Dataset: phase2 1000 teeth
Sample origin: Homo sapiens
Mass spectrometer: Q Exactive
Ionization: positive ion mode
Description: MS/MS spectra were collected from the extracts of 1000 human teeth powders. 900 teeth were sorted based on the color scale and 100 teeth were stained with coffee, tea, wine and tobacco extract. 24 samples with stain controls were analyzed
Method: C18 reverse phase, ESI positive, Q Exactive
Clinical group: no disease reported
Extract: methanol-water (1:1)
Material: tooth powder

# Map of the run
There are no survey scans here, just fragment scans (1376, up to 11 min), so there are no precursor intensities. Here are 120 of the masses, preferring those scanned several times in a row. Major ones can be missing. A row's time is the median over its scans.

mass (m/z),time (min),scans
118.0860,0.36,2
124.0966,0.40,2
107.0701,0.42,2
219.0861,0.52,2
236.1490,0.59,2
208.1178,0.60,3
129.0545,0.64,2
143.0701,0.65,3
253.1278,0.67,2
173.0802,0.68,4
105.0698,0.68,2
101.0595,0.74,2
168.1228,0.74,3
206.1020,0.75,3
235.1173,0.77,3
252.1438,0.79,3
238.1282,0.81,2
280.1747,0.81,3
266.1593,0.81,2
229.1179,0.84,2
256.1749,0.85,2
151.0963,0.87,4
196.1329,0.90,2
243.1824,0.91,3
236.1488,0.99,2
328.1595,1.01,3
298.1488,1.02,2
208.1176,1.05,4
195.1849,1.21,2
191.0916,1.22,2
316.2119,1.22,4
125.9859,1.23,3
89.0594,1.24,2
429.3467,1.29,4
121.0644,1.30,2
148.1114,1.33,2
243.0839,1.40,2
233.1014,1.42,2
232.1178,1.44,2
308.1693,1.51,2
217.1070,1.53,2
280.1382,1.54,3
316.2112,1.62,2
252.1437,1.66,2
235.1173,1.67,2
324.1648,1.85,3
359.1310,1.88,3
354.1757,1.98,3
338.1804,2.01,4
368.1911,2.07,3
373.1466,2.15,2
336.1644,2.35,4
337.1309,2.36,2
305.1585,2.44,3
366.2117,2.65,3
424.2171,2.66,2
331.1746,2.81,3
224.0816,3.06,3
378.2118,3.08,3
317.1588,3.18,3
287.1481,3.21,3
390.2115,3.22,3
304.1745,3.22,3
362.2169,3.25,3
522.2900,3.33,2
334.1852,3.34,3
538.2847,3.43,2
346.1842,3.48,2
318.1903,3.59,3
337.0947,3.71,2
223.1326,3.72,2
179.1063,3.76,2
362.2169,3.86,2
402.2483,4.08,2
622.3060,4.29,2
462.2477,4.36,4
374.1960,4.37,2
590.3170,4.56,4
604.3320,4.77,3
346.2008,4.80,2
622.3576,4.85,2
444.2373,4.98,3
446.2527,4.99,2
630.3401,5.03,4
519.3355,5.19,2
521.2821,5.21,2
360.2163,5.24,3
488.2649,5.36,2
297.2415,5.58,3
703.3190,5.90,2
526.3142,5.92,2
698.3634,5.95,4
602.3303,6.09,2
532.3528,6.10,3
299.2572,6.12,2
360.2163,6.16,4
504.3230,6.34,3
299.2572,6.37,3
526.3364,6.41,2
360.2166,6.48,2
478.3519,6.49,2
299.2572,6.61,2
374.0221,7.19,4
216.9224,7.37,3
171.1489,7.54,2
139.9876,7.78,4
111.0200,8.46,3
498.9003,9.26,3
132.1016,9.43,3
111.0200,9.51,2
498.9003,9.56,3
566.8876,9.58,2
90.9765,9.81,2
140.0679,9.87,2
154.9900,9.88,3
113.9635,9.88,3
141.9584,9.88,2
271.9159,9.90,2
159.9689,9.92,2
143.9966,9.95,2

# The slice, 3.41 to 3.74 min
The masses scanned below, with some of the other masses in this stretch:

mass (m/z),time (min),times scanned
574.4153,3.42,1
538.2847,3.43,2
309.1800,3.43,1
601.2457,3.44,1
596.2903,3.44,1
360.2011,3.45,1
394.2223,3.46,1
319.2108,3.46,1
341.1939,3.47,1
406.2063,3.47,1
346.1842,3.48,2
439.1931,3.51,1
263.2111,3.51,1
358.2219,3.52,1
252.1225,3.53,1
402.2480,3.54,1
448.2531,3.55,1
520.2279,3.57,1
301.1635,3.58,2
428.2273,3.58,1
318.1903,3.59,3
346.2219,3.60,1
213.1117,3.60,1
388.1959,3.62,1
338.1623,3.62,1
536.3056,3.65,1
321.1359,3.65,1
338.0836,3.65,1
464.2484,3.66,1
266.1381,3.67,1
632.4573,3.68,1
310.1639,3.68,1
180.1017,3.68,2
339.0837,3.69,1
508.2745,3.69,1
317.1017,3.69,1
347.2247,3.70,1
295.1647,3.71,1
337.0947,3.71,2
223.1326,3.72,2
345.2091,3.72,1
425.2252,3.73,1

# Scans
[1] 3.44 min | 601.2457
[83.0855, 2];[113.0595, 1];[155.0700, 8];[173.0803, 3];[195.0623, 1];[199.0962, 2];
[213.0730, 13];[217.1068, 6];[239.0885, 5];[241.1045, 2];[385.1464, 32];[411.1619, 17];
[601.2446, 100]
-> Likely formula C26H42O14 ([M+Na]+, ion C26H42NaO14+).
Fragment ions: 601.2446 = C26H42NaO14+ precursor; 411.1619 = C18H28NaO9+ (loss of C8H14O5); 385.1464 = C16H26NaO9+; 241.1045 = C10H18NaO5+; 239.0885 = C10H16NaO5+; 217.1068 = C10H17O5+; 213.0730 = C8H14NaO5+; 199.0962 = C10H15O4+; 195.0623 = C8H12NaO4+; 173.0803 = C8H13O4+; 155.0700 = C8H11O3+; 113.0595 = C6H9O2+; 83.0855 = C6H11+

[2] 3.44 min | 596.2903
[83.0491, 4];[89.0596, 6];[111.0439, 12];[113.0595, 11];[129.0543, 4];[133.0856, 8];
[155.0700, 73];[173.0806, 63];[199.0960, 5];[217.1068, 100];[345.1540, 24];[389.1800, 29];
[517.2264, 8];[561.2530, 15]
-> Elutes with scan 1, and the two masses fit one molecule, C26H42O14, as [M+Na]+ there and [M+NH4]+ here. The ion is then C26H46NO14+.
Fragment ions: 561.2530 = C26H41O13+ (loss of H2O + NH3); 517.2264 = C24H37O12+; 389.1800 = C18H29O9+; 345.1540 = C16H25O8+; 217.1068 = C10H17O5+; 199.0960 = C10H15O4+; 173.0806 = C8H13O4+; 155.0700 = C8H11O3+; 133.0856 = C6H13O3+; 129.0543 = C6H9O3+; 113.0595 = C6H9O2+; 111.0439 = C6H7O2+; 89.0596 = C4H9O2+; 83.0491 = C5H7O+
Structure candidates for C26H42O14 [M+NH4]+, most likely first: O=C(O)CCCCC(=O)OCCOCCOC(=O)CCCCC(=O)OCCOCCOC(=O)CCCCC(=O)O (in silico), p=0.19; other, p=0.81

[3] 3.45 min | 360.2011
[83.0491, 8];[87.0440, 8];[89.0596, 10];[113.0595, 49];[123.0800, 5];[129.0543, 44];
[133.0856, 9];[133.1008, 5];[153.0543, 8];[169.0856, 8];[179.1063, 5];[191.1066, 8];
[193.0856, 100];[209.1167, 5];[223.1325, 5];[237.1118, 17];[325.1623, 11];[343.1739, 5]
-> Tentative composition C17H30NO7+.
Fragment ions: 343.1739 = C17H27O7+ (loss of NH3); 223.1325 = C13H19O3+ (loss of C4H11NO4); 209.1167 = C12H17O3+ (loss of C5H13NO4); 193.0856 = C11H13O3+; 191.1066 = C12H15O2+; 179.1063 = C11H15O2+ (loss of C6H15NO5); 169.0856 = C9H13O3+ (loss of C8H17NO4); 153.0543 = C8H9O3+; 133.1008 = C10H13+; 133.0856 = C6H13O3+; 129.0543 = C6H9O3+; 123.0800 = C8H11O+; 113.0595 = C6H9O2+; 89.0596 = C4H9O2+; 87.0440 = C4H7O2+; 83.0491 = C5H7O+

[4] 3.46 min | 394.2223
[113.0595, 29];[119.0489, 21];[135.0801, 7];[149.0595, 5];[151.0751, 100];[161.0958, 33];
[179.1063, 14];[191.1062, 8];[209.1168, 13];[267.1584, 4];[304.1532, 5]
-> Likely formula C21H28O6 ([M+NH4]+, ion C21H32NO6+).
Fragment ions: 304.1532 = C17H22NO4+ (loss of C4H10O2); 267.1584 = C15H23O4+ (loss of C6H9NO2); 209.1168 = C12H17O3+ (loss of C9H15NO3); 191.1062 = C12H15O2+; 179.1063 = C11H15O2+; 161.0958 = C11H13O+; 151.0751 = C9H11O2+; 149.0595 = C9H9O2+; 135.0801 = C9H11O+; 119.0489 = C8H7O+; 113.0595 = C6H9O2+

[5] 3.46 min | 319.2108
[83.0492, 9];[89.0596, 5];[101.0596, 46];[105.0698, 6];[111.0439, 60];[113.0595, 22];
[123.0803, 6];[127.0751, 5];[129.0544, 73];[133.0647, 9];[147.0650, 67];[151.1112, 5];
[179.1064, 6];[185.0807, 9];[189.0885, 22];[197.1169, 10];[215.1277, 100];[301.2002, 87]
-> Likely formula C16H30O6 ([M+H]+, ion C16H31O6+). Likely class: Fatty Acyls.
Fragment ions: 301.2002 = C16H29O5+ (loss of H2O); 215.1277 = C11H19O4+ (loss of C5H12O2); 151.1112 = C10H15O+; 147.0650 = C6H11O4+ (loss of C10H20O2); 133.0647 = C9H9O+; 129.0544 = C6H9O3+ (loss of C10H22O3); 127.0751 = C7H11O2+ (loss of C9H20O4); 123.0803 = C8H11O+; 113.0595 = C6H9O2+; 111.0439 = C6H7O2+; 105.0698 = C8H9+; 101.0596 = C5H9O2+; 89.0596 = C4H9O2+; 83.0492 = C5H7O+
Structure candidates for C16H30O6 [M+H]+, most likely first: bis(3-hydroxy-2,2-dimethylpropyl) hexanedioate, CC(C)(CO)COC(=O)CCCCC(=O)OCC(C)(C)CO, p=0.21; bis(5-hydroxypentyl) hexanedioate, O=C(CCCCC(=O)OCCCCCO)OCCCCCO, p=0.05; other, p=0.74

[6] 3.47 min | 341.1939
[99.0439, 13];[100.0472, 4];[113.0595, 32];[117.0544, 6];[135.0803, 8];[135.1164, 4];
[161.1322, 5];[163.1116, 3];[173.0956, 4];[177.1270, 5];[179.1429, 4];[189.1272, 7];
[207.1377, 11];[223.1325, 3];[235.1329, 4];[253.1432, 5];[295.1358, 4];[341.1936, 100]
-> Comes out with scan 5, and the two masses fit one molecule, C16H30O6, as [M+H]+ there and [M+Na]+ here. That would make the ion C16H30NaO6+.
Fragment ions: 341.1936 = C16H30NaO6+ precursor; 253.1432 = C14H21O4+; 235.1329 = C14H19O3+; 223.1325 = C13H19O3+; 207.1377 = C13H19O2+; 189.1272 = C13H17O+; 179.1429 = C12H19O+; 177.1270 = C12H17O+; 173.0956 = C12H13O+; 163.1116 = C11H15O+; 161.1322 = C12H17+; 135.1164 = C10H15+; 135.0803 = C9H11O+; 117.0544 = C5H9O3+; 113.0595 = C6H9O2+; 99.0439 = C5H7O2+

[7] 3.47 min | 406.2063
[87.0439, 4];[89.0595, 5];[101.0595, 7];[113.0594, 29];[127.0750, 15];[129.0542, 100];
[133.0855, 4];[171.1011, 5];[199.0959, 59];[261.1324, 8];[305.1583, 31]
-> Likely formula C18H28O9 ([M+NH4]+, ion C18H32NO9+).
Fragment ions: 305.1583 = C14H25O7+ (loss of C4H7NO2); 261.1324 = C12H21O6+ (loss of C6H11NO3); 199.0959 = C10H15O4+; 171.1011 = C9H15O3+; 133.0855 = C6H13O3+; 129.0542 = C6H9O3+; 127.0750 = C7H11O2+; 113.0594 = C6H9O2+; 101.0595 = C5H9O2+; 89.0595 = C4H9O2+; 87.0439 = C4H7O2+

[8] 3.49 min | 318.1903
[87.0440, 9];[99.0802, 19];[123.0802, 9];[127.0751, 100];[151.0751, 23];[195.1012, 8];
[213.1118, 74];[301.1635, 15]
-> Composition C15H28NO6+; not identified further.
Fragment ions: 301.1635 = C15H25O6+ (loss of NH3); 213.1118 = C11H17O4+ (loss of C4H11NO2); 151.0751 = C9H11O2+; 127.0751 = C7H11O2+ (loss of C8H17NO4); 123.0802 = C8H11O+ (loss of C7H17NO5); 99.0802 = C6H11O+; 87.0440 = C4H7O2+

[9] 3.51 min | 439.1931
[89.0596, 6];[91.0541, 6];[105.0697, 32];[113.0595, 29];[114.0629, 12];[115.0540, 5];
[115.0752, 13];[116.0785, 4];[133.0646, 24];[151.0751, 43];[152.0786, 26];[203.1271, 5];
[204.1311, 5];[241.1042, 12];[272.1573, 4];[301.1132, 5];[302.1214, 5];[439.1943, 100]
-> Likely formula C20H32O9 ([M+Na]+, ion C20H32NaO9+). Another ion of the same compound would help confirm this.
Fragment ions: 439.1943 = C20H32NaO9+ precursor; 241.1042 = C10H18NaO5+ (loss of C10H14O4); 203.1271 = C10H19O4+; 151.0751 = C9H11O2+; 133.0646 = C9H9O+; 115.0752 = C6H11O2+; 115.0540 = C9H7+; 113.0595 = C6H9O2+; 105.0697 = C8H9+; 91.0541 = C7H7+; 89.0596 = C4H9O2+

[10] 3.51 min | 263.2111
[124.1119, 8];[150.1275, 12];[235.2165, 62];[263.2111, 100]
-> Composition C16H27N2O+; not identified further.
Fragment ions: 263.2111 = C16H27N2O+ precursor; 235.2165 = C15H27N2+ (loss of CO); 150.1275 = C10H16N+ (loss of C6H11NO); 124.1119 = C8H14N+ (loss of C8H13NO)

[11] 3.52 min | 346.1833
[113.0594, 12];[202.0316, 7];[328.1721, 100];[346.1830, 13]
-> Tentative composition C20H28NO2S+.
Fragment ions: 346.1830 = C20H28NO2S+ precursor; 328.1721 = C20H26NOS+ (loss of H2O); 202.0316 = C11H8NOS+ (loss of C9H20O); 113.0594 = C6H9O2+

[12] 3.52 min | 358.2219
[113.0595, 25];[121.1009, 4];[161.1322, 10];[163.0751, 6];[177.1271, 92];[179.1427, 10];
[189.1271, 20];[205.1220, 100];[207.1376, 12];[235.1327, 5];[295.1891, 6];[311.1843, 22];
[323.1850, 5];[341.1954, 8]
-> Formula candidates: C18H32NO6+, score 0.76. The first would be C18H28O6 as [M+NH4]+. Under C18H32NO6+: fragments: 341.1954 C18H29O6+, 323.1850 C18H27O5+, 311.1843 C17H27O5+, 295.1891 C17H27O4+, 207.1376 C13H19O2+, 189.1271 C13H17O+, 179.1427 C12H19O+, 177.1271 C12H17O+, 163.0751 C10H11O2+, 161.1322 C12H17+, 121.1009 C9H13+, 113.0595 C6H9O2+.

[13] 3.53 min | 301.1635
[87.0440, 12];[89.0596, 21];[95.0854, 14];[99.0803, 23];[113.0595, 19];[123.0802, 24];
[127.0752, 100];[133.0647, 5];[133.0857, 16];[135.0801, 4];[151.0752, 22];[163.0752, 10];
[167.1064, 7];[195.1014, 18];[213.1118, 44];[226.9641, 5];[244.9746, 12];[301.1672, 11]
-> Composition C15H25O6+; not identified further. Another ion of the same compound would help confirm this.
Fragment ions: 301.1672 = C15H25O6+ precursor; 213.1118 = C11H17O4+ (loss of C4H8O2); 195.1014 = C11H15O3+ (loss of C4H10O3); 167.1064 = C10H15O2+ (loss of C5H10O4); 163.0752 = C10H11O2+; 151.0752 = C9H11O2+ (loss of C6H14O4); 135.0801 = C9H11O+ (loss of C6H14O5); 133.0857 = C6H13O3+ (loss of C9H12O3); 133.0647 = C9H9O+; 127.0752 = C7H11O2+ (loss of C8H14O4); 123.0802 = C8H11O+ (loss of C7H14O5); 113.0595 = C6H9O2+ (loss of C9H16O4); 99.0803 = C6H11O+; 95.0854 = C7H11+; 89.0596 = C4H9O2+; 87.0440 = C4H7O2+

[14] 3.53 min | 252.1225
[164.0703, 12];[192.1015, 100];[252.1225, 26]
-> Likely formula C13H17NO4 ([M+H]+, ion C13H18NO4+).
Fragment ions: 252.1225 = C13H18NO4+ precursor; 192.1015 = C11H14NO2+ (loss of C2H4O2); 164.0703 = C9H10NO2+ (loss of C4H8O2)

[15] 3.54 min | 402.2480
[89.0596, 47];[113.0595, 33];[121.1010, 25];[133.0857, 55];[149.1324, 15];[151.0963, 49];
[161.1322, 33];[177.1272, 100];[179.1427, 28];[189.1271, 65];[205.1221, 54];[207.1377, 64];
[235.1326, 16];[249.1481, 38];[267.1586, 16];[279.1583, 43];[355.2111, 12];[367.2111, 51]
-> Tentative composition C20H36NO7+.
Fragment ions: 367.2111 = C20H31O6+ (loss of H2O + NH3); 355.2111 = C19H31O6+ (loss of CH5NO); 267.1586 = C15H23O4+ (loss of C5H13NO3); 207.1377 = C13H19O2+ (loss of C7H17NO5); 205.1221 = C13H17O2+; 189.1271 = C13H17O+; 179.1427 = C12H19O+; 177.1272 = C12H17O+; 161.1322 = C12H17+; 151.0963 = C6H15O4+; 149.1324 = C11H17+; 133.0857 = C6H13O3+; 121.1010 = C9H13+; 113.0595 = C6H9O2+; 89.0596 = C4H9O2+

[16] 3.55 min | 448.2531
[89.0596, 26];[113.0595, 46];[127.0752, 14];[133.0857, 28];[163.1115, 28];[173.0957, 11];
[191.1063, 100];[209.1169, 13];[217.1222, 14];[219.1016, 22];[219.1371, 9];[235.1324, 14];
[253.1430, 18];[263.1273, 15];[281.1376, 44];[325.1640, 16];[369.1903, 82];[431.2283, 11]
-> Likely formula C21H34O9 ([M+NH4]+, ion C21H38NO9+).
Fragment ions: 431.2283 = C21H35O9+ (loss of NH3); 369.1903 = C19H29O7+; 253.1430 = C14H21O4+ (loss of C7H17NO5); 235.1324 = C14H19O3+; 219.1371 = C14H19O2+; 219.1016 = C13H15O3+; 217.1222 = C14H17O2+; 209.1169 = C12H17O3+; 191.1063 = C12H15O2+; 173.0957 = C12H13O+; 163.1115 = C11H15O+; 133.0857 = C6H13O3+; 127.0752 = C7H11O2+; 113.0595 = C6H9O2+; 89.0596 = C4H9O2+

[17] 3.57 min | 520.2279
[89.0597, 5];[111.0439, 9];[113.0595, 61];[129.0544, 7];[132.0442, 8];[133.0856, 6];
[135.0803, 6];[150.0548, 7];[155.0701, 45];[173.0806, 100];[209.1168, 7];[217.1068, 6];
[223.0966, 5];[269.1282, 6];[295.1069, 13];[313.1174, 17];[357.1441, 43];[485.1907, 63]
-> Formula candidates: C25H34N3O9+, score 0.23. Mass differences fit H2O + NH3 to 485.1907. Low-mass fragments fit 155.0701 C8H11O3+, 135.0803 C9H11O+, 133.0856 C6H13O3+, 129.0544 C6H9O3+, 113.0595 C6H9O2+, 111.0439 C6H7O2+, 89.0597 C4H9O2+.

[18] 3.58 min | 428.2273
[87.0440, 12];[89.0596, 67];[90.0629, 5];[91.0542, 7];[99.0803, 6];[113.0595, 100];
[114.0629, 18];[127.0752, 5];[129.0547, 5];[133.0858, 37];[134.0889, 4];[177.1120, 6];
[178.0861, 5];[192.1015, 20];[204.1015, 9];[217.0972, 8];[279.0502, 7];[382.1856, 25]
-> Formula candidates: C21H34NO8+, score 0.73. The first would be C21H30O8 as [M+NH4]+. Under C21H34NO8+: assigned product ions: 382.1856 C19H28NO7+, 204.1015 C12H14NO2+, 192.1015 C11H14NO2+, 178.0861 C10H12NO2+, 177.1120 C8H17O4+, 133.0858 C6H13O3+, 129.0547 C6H9O3+, 127.0752 C7H11O2+, 113.0595 C6H9O2+, 99.0803 C6H11O+, 91.0542 C7H7+, 89.0596 C4H9O2+, 87.0440 C4H7O2+. Mass differences fit C2H6O to 382.1856.

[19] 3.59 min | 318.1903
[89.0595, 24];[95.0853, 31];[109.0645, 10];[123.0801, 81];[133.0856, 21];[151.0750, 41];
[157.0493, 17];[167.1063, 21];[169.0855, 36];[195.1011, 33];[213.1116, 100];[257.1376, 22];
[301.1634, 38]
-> Composition C15H28NO6+; not identified further.
Fragment ions: 301.1634 = C15H25O6+ (loss of NH3); 257.1376 = C13H21O5+ (loss of C2H7NO); 213.1116 = C11H17O4+ (loss of C4H11NO2); 169.0855 = C9H13O3+ (loss of C6H15NO3); 167.1063 = C10H15O2+ (loss of C5H13NO4); 157.0493 = C7H9O4+ (loss of C8H19NO2); 151.0750 = C9H11O2+; 133.0856 = C6H13O3+ (loss of C9H15NO3); 123.0801 = C8H11O+ (loss of C7H17NO5); 109.0645 = C7H9O+; 95.0853 = C7H11+; 89.0595 = C4H9O2+

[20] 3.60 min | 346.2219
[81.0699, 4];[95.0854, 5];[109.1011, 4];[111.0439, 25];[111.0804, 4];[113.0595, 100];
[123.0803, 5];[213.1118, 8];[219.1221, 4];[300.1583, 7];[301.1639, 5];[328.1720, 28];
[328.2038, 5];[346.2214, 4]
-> Tentative composition C17H32NO6+.
Fragment ions: 346.2214 = C17H32NO6+ precursor; 301.1639 = C15H25O6+ (loss of C2H7N); 219.1221 = C10H19O5+ (loss of C7H13NO); 213.1118 = C11H17O4+ (loss of C6H15NO2); 123.0803 = C8H11O+; 113.0595 = C6H9O2+; 111.0804 = C7H11O+; 111.0439 = C6H7O2+; 109.1011 = C8H13+; 95.0854 = C7H11+; 81.0699 = C6H9+

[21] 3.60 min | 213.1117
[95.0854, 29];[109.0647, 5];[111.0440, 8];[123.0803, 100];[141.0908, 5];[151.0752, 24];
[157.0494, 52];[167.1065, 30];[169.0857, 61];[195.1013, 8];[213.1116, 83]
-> Composition C11H17O4+; not identified further.
Fragment ions: 213.1116 = C11H17O4+ precursor; 195.1013 = C11H15O3+ (loss of H2O); 169.0857 = C9H13O3+ (loss of C2H4O); 167.1065 = C10H15O2+ (loss of CH2O2); 157.0494 = C7H9O4+ (loss of C4H8); 151.0752 = C9H11O2+ (loss of C2H6O2); 141.0908 = C8H13O2+ (loss of C3H4O2); 123.0803 = C8H11O+ (loss of C3H6O3); 111.0440 = C6H7O2+ (loss of C5H10O2); 109.0647 = C7H9O+ (loss of C4H8O3); 95.0854 = C7H11+ (loss of C4H6O4)

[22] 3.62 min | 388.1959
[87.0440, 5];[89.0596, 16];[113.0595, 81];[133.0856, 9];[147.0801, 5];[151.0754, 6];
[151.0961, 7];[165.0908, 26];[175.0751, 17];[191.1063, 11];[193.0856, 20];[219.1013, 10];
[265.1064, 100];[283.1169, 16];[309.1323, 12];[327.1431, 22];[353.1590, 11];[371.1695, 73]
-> Likely formula C18H26O8 ([M+NH4]+, ion C18H30NO8+).
Fragment ions: 371.1695 = C18H27O8+ (loss of NH3); 353.1590 = C18H25O7+ (loss of H2O + NH3); 327.1431 = C16H23O7+ (loss of C2H7NO); 309.1323 = C16H21O6+; 283.1169 = C14H19O6+ (loss of C4H11NO2); 193.0856 = C11H13O3+ (loss of C7H17NO5); 191.1063 = C12H15O2+ (loss of C6H15NO6); 175.0751 = C11H11O2+; 165.0908 = C10H13O2+; 151.0961 = C6H15O4+; 151.0754 = C9H11O2+; 147.0801 = C10H11O+; 133.0856 = C6H13O3+; 113.0595 = C6H9O2+; 89.0596 = C4H9O2+; 87.0440 = C4H7O2+

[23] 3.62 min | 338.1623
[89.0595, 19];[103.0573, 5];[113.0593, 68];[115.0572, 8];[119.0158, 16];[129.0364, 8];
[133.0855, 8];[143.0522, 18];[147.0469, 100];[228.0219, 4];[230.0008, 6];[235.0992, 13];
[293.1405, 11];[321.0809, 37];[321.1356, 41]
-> Composition C14H28NO6S+; not identified further.
Fragment ions: 321.1356 = C14H25O6S+ (loss of NH3); 293.1405 = C13H25O5S+ (loss of CH3NO); 235.0992 = C10H19O4S+ (loss of C4H9NO2); 147.0469 = C6H11O2S+ (loss of C8H17NO4); 143.0522 = C7H11OS+ (loss of C7H17NO5); 133.0855 = C6H13O3+; 129.0364 = C6H9OS+; 119.0158 = C4H7O2S+; 115.0572 = C6H11S+; 113.0593 = C6H9O2+; 103.0573 = C5H11S+; 89.0595 = C4H9O2+

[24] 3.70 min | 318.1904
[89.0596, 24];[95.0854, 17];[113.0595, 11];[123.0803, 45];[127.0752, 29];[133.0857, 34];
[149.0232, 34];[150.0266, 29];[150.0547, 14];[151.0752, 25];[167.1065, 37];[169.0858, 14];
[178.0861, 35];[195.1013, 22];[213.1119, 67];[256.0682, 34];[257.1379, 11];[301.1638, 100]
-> Likely formula C15H24O6 ([M+NH4]+, ion C15H28NO6+).
Fragment ions: 301.1638 = C15H25O6+ (loss of NH3); 257.1379 = C13H21O5+ (loss of C2H7NO); 213.1119 = C11H17O4+ (loss of C4H11NO2); 169.0858 = C9H13O3+ (loss of C6H15NO3); 167.1065 = C10H15O2+ (loss of C5H13NO4); 151.0752 = C9H11O2+; 150.0547 = C8H8NO2+; 149.0232 = C8H5O3+; 133.0857 = C6H13O3+ (loss of C9H15NO3); 127.0752 = C7H11O2+ (loss of C8H17NO4); 123.0803 = C8H11O+ (loss of C7H17NO5); 113.0595 = C6H9O2+; 95.0854 = C7H11+; 89.0596 = C4H9O2+

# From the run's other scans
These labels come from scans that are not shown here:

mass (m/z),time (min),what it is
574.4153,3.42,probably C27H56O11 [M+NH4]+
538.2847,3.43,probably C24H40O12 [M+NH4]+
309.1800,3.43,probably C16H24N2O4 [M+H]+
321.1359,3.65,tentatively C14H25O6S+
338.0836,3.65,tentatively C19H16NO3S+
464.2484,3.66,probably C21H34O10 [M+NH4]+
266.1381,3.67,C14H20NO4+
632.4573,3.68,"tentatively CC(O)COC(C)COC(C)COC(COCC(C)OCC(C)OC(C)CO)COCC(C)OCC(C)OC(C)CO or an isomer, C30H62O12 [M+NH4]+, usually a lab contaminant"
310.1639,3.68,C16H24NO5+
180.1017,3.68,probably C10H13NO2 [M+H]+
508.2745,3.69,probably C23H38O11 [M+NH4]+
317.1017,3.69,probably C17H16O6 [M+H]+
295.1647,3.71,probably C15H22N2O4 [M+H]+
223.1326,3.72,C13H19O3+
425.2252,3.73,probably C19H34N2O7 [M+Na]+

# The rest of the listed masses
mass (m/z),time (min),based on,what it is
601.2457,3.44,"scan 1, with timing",probably [M+Na]+ of the molecule that gives 596.2903 (C26H42O14)
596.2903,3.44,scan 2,probably C26H42O14 [M+NH4]+
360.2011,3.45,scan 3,tentatively C17H30NO7+
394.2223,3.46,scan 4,probably C21H28O6 [M+NH4]+
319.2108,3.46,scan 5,probably C16H30O6 [M+H]+
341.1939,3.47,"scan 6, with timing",probably [M+Na]+ of the molecule that gives 319.2108 (C16H30O6)
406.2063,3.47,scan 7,probably C18H28O9 [M+NH4]+
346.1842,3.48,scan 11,"tentatively C20H28NO2S+, in a PEG-type series, so probably a contaminant"
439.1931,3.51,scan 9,probably C20H32O9 [M+Na]+
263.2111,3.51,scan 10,C16H27N2O+
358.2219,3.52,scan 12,not assigned
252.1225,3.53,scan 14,probably C13H17NO4 [M+H]+
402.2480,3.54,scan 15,tentatively C20H36NO7+
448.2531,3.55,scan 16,probably C21H34O9 [M+NH4]+
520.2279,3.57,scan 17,not assigned
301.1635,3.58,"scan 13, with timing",probably [M+H]+ of the molecule that gives 318.1903 (C15H24O6)
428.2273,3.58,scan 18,not assigned
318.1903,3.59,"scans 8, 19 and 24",probably C15H24O6 [M+NH4]+
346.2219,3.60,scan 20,tentatively C17H32NO6+
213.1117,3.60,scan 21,C11H17O4+
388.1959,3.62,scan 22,probably C18H26O8 [M+NH4]+
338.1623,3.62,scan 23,C14H28NO6S+
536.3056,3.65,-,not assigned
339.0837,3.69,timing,probably [M+Na]+ of the molecule that gives 317.1017 (C17H16O6)
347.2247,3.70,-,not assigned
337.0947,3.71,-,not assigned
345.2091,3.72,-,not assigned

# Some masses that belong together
- At 3.44 min, 2 masses probably come from one molecule, C26H42O14: 596.2903 [M+NH4]+ and 601.2457 [M+Na]+.
- At 3.46 min, 2 masses probably come from one molecule, C16H30O6: 319.2108 [M+H]+ and 341.1939 [M+Na]+.
- At 3.59 min, 2 masses probably come from one molecule, C15H24O6: 318.1903 [M+NH4]+ and 301.1635 [M+H]+.
- At 3.69 min, 2 masses probably come from one molecule, C17H16O6: 317.1017 [M+H]+ and 339.0837 [M+Na]+.